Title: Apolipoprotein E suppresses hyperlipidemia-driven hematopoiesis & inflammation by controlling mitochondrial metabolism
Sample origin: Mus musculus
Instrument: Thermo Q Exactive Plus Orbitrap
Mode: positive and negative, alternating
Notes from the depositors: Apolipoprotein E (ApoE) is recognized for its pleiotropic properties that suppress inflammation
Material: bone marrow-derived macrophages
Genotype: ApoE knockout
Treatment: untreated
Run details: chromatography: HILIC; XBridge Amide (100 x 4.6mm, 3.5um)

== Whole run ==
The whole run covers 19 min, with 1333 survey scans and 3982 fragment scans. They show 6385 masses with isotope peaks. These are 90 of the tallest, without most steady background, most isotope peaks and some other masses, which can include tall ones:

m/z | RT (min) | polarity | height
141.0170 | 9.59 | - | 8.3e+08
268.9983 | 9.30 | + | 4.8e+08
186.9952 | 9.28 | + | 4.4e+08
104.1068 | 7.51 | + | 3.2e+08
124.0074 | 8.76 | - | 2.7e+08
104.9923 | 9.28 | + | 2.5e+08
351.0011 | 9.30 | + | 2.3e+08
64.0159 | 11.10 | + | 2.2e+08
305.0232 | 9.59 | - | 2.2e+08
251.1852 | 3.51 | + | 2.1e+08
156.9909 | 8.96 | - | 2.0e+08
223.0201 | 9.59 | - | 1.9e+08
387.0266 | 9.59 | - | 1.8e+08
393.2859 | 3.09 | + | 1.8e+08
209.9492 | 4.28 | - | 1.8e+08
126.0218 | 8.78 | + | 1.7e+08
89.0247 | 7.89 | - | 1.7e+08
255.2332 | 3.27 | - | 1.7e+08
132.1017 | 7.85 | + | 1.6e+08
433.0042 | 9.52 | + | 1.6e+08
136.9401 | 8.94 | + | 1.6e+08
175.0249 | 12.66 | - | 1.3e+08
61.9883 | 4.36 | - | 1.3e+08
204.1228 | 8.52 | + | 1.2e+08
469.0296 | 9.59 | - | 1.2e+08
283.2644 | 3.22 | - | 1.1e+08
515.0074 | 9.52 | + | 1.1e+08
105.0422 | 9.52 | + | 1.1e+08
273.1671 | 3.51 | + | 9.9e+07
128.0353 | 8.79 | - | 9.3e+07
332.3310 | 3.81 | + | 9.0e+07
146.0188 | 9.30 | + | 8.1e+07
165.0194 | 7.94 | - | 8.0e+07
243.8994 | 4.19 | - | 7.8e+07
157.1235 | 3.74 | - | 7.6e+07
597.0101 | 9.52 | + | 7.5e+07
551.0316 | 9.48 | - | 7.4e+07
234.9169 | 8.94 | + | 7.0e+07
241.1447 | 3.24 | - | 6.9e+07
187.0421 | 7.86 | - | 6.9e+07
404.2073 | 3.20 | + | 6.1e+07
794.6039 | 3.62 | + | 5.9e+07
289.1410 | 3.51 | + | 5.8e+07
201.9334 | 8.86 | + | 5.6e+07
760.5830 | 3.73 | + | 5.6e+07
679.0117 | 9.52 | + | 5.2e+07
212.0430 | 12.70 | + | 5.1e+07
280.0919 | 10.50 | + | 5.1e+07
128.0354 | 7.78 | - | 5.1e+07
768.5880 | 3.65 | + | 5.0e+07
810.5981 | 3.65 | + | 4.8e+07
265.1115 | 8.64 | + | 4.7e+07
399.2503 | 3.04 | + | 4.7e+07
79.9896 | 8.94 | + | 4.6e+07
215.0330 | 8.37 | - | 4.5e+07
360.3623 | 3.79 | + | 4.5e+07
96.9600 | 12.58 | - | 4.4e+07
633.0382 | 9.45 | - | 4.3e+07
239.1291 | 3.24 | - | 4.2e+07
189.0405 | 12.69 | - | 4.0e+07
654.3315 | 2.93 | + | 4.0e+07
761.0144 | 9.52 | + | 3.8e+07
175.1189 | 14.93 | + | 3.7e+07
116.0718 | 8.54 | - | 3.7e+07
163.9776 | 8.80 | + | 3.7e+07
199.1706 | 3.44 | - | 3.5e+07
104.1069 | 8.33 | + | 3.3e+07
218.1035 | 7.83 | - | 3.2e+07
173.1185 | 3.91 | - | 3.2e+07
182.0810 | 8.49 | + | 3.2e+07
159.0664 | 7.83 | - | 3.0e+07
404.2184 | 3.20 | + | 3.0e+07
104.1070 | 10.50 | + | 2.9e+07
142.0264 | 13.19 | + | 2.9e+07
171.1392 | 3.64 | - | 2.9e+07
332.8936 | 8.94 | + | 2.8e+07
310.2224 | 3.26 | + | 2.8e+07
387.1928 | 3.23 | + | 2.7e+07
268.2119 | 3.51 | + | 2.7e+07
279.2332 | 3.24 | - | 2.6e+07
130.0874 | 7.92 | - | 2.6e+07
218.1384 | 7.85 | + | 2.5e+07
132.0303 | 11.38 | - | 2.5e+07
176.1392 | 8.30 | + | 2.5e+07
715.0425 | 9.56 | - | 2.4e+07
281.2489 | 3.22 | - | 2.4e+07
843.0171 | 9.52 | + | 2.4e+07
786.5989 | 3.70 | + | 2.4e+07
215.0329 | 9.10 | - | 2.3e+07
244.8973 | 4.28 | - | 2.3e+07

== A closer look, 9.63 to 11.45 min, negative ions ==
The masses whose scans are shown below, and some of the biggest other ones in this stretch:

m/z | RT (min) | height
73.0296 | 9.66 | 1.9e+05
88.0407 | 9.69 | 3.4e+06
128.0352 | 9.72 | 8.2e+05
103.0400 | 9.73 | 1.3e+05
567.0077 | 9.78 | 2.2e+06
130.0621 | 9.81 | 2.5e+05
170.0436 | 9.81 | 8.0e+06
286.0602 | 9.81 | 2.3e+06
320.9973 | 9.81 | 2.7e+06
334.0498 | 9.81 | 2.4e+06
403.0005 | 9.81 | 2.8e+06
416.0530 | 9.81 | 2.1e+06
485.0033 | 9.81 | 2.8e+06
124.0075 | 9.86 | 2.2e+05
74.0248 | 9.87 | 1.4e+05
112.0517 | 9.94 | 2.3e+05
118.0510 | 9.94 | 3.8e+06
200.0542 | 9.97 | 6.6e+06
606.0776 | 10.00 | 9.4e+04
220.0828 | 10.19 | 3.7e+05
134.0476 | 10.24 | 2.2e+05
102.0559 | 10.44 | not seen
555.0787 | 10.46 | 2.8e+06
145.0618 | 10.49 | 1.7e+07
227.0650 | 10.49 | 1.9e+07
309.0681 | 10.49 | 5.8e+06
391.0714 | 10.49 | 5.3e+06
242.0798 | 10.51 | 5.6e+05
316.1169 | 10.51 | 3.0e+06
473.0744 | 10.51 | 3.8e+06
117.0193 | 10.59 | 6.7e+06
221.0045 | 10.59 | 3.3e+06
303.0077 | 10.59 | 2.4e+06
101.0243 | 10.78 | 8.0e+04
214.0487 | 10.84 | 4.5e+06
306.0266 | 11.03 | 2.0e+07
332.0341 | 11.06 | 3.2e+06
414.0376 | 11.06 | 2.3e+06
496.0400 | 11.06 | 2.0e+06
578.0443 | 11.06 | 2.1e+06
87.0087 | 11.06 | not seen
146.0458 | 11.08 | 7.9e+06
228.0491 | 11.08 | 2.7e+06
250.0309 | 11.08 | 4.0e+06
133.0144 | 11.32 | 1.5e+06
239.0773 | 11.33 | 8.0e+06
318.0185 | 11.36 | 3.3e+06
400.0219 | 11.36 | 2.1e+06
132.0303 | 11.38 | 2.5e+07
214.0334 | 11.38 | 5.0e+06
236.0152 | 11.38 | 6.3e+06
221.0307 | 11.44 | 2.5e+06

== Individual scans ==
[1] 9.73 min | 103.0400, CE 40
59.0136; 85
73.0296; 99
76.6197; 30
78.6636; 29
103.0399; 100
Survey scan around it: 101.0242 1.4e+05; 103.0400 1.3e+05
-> The ion is C4H7O3-. Likely class: Organooxygen compounds.
Peak assignments:
m/z 59.0136 C2H3O2- (C2H4O lost)
m/z 73.0296 C3H5O2- (CH2O lost)
m/z 103.0399 C4H7O3- (precursor)

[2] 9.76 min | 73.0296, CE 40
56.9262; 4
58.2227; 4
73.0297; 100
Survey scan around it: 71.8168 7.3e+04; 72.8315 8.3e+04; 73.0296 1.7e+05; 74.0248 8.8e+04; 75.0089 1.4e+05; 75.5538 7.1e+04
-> Tentative composition C3H5O2-. This scan alone may not settle the call.

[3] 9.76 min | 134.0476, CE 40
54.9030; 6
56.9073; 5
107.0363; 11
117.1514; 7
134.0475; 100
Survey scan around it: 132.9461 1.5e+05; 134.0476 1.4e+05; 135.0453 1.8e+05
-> Tentative composition C5H4N5-.

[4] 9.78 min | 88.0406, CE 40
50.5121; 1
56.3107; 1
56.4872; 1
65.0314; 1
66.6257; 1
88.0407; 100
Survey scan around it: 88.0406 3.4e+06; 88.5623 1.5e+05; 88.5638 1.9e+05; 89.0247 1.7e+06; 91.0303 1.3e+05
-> Tentative composition C3H6NO2-. Possibly formed in the source.

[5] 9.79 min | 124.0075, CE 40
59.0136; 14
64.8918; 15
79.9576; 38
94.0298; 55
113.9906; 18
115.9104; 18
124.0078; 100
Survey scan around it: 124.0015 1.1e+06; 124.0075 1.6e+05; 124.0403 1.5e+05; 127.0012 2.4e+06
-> The ion is C2H6NO3S-. The spectrum may be mixed.

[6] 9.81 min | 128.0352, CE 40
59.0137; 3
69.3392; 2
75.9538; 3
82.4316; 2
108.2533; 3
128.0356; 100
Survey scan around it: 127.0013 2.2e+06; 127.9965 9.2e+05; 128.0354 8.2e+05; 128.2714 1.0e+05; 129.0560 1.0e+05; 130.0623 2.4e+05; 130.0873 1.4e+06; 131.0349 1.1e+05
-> The ion is C5H6NO3-. This scan alone may not settle the call. The spectrum may be mixed.

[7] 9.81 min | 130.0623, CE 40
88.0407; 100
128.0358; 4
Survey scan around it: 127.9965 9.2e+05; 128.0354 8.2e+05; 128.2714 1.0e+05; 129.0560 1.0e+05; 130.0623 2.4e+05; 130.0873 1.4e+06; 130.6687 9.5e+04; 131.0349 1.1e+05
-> Ion C4H8N3O2-, likely [M-H]- of C4H9N3O2; structure open. Likely class: Carboxylic acids and derivatives.
Ranked candidates for C4H9N3O2 [M-H]-:
Creatine, CN(CC(=O)O)C(=N)N, p=0.22
2-carbamimidamidopropanoic acid, CC(NC(=N)N)C(=O)O, p=0.09
not listed, p=0.69
Peak assignments:
m/z 88.0407 C3H6NO2- (CH2N2 lost)

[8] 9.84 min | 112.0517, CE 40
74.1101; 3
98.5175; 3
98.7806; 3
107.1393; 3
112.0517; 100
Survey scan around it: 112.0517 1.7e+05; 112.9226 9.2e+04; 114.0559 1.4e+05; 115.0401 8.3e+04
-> The ion is C4H6N3O-. This scan alone may not settle the call.

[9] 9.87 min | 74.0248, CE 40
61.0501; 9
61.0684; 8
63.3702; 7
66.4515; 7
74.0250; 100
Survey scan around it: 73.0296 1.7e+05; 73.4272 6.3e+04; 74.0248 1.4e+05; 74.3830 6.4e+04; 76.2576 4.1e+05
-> The ion is C2H4NO2-. Possibly formed in the source.

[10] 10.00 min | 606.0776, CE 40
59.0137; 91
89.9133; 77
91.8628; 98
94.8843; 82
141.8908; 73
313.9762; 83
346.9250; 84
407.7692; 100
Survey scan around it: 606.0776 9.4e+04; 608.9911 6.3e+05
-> Likely inorganic or metal-containing ion.

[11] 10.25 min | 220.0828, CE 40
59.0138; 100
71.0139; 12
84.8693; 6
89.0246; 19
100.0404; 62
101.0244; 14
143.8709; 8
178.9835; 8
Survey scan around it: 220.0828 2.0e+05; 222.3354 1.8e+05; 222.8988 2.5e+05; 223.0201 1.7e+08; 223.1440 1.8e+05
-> Putatively N-acetylglucosamine (C8H15NO6, [M-H]-): CC(=O)NC1C(O)OC(CO)C(O)C1O Could also be N-Acetyl-D-Mannosamine (CC(=O)NC(C=O)C(O)C(O)C(O)CO). Compound class: Organic oxygen compounds > Organooxygen compounds.
Peak assignments:
m/z 59.0138 C2H3O2- (C6H11NO4 lost)
m/z 89.0246 C3H5O3- (C5H9NO3 lost)
m/z 100.0404 C4H6NO2- (C4H8O4 lost)
m/z 101.0244 C4H5O3- (C4H9NO3 lost)

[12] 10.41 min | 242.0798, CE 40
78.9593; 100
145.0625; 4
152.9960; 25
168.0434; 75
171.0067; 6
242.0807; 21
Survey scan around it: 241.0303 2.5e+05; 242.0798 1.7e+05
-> The ion is C7H17NO6P-.
Peak assignments:
m/z 78.9593 O3P- (C7H17NO3 lost)
m/z 152.9960 C3H6O5P- (C4H11NO lost)
m/z 168.0434 C4H11NO4P- (C3H6O2 lost)
m/z 171.0067 C3H8O6P- (C4H9N lost)
m/z 242.0807 C7H17NO6P- (precursor)

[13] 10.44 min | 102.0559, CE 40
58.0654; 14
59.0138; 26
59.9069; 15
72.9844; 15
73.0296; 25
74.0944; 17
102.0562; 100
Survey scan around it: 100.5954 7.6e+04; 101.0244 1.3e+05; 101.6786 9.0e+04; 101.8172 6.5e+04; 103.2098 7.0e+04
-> Ion C4H8NO2-, likely [M-H]- of C4H9NO2; structure open.
Peak assignments:
m/z 58.0654 C3H8N- (CO2 lost)
m/z 59.0138 C2H3O2- (C2H5N lost)
m/z 73.0296 C3H5O2- (CH3N lost)
m/z 102.0562 C4H8NO2- (precursor)

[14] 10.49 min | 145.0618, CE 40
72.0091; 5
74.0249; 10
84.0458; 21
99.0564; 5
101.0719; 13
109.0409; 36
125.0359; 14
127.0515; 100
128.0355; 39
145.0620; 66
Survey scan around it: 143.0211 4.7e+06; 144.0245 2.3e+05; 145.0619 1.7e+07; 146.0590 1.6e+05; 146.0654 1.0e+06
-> Glutamine, C5H10N2O3, [M-H]-, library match (level 2). SMILES N=C(O)CCC(N)C(=O)O The isomer Ala-gly (CC(N)C(=O)NCC(=O)O) fits about as well.
Peak assignments:
m/z 72.0091 C2H2NO2- (C3H7NO lost)
m/z 74.0249 C2H4NO2- (C3H5NO lost)
m/z 84.0458 C4H6NO- (CH3NO2 lost)
m/z 101.0719 C4H9N2O- (CO2 lost)
m/z 109.0409 C5H5N2O- (2 H2O lost)
m/z 127.0515 C5H7N2O2- (H2O lost)
m/z 128.0355 C5H6NO3- (NH3 lost)
m/z 145.0620 C5H9N2O3- (precursor)

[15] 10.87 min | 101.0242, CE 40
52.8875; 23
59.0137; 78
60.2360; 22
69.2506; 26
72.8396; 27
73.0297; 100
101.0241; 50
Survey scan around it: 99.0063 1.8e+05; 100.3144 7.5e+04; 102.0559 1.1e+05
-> The ion is C4H5O3-.
Peak assignments:
m/z 59.0137 C2H3O2- (C2H2O lost)
m/z 73.0297 C3H5O2- (CO lost)
m/z 101.0241 C4H5O3- (precursor)

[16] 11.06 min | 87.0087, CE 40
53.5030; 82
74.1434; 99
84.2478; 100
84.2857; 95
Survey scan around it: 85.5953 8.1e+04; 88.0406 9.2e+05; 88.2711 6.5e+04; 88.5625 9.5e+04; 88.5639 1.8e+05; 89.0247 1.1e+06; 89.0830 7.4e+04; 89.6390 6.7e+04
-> The ion is C3H3O3-. This ion alone may not settle the call. Some main peaks are unassigned, so the spectrum may be mixed.

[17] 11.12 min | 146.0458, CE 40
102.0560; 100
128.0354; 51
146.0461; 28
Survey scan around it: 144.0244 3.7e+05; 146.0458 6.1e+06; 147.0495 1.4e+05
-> The ion is C5H8NO4-.
Peak assignments:
m/z 102.0560 C4H8NO2- (CO2 lost)
m/z 128.0354 C5H6NO3- (H2O lost)
m/z 146.0461 C5H8NO4- (precursor)

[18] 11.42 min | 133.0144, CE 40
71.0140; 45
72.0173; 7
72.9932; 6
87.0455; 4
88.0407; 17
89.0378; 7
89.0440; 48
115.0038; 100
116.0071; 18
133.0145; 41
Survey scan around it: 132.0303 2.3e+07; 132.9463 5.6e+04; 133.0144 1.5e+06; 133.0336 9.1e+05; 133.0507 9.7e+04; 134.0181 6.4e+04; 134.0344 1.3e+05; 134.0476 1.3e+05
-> The ion is C4H5O5-. This ion alone may not settle the call.
Peak assignments:
m/z 71.0140 C3H3O2- (CH2O3 lost)
m/z 72.9932 C2HO3- (C2H4O2 lost)
m/z 115.0038 C4H3O4- (H2O lost)
m/z 133.0145 C4H5O5- (precursor)

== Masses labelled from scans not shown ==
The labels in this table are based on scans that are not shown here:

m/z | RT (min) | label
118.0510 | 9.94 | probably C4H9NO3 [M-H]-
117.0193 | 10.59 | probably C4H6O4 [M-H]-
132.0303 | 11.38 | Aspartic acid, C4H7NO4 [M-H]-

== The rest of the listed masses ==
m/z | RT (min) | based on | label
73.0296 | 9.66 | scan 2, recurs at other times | tentatively C3H5O2- (perhaps background, or a peak's tail)
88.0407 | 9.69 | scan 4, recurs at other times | tentatively C3H6NO2- (perhaps background, or a peak's tail)
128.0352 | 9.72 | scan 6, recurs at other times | probably C5H6NO3- (the spectrum may be mixed) (perhaps background, or a peak's tail)
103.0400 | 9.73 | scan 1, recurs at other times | C4H7O3- (perhaps background, or a peak's tail)
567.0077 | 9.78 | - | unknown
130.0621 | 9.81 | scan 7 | probably C4H9N3O2 [M-H]-
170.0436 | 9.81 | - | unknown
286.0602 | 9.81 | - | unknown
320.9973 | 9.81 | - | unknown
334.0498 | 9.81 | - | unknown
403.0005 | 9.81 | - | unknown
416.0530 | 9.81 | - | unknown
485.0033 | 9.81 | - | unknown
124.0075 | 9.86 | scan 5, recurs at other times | probably C2H6NO3S- (the spectrum may be mixed) (perhaps background, or a peak's tail)
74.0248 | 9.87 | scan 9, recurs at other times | probably C2H4NO2- (perhaps background, or a peak's tail)
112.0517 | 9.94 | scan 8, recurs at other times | probably C4H6N3O- (perhaps background, or a peak's tail)
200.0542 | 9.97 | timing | probably [M-H+CH3COONa]- of the molecule that gives 118.0510 (C4H9NO3)
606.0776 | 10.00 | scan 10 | probably an inorganic or metal-containing ion
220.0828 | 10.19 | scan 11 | putatively N-acetylglucosamine or an isomer, C8H15NO6 [M-H]-
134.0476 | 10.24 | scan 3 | tentatively C5H4N5-
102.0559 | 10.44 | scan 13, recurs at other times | probably C4H9NO2 [M-H]- (not in the survey scan, so doubtful) (perhaps background, or a peak's tail)
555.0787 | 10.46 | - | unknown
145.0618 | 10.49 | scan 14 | putatively Glutamine or an isomer, C5H10N2O3 [M-H]-
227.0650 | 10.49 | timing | probably [M-H+CH3COONa]- of the molecule that gives 145.0618 (putatively Glutamine or an isomer)
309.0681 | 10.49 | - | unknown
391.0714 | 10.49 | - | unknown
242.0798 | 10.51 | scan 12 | C7H17NO6P-
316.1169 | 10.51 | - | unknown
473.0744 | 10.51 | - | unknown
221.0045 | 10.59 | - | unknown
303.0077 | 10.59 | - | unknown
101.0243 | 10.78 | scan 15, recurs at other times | C4H5O3- (perhaps background, or a peak's tail)
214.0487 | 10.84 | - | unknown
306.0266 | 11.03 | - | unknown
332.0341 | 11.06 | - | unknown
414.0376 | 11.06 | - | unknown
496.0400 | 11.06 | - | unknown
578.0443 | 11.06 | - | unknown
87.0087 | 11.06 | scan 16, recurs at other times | probably C3H3O3- (the spectrum may be mixed) (not in the survey scan, so doubtful) (perhaps background, or a peak's tail)
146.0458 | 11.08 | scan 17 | C5H8NO4-
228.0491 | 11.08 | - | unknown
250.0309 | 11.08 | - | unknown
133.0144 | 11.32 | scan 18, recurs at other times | probably C4H5O5- (perhaps background, or a peak's tail)
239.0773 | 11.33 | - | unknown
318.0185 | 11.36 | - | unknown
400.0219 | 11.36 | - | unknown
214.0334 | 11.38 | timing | probably [M-H+CH3COONa]- of the molecule that gives 132.0303 (Aspartic acid)
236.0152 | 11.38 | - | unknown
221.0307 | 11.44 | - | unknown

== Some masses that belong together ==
- At 9.94 min, 2 masses probably come from one molecule, C4H9NO3: 118.0510 [M-H]- and 200.0542 [M-H+CH3COONa]-.
- At 10.49 min, 2 masses probably come from one molecule, putatively Glutamine or an isomer (C5H10N2O3): 145.0618 [M-H]- and 227.0650 [M-H+CH3COONa]-.
- At 11.38 min, 2 masses probably come from one molecule, Aspartic acid (C4H7NO4): 132.0303 [M-H]- and 214.0334 [M-H+CH3COONa]-.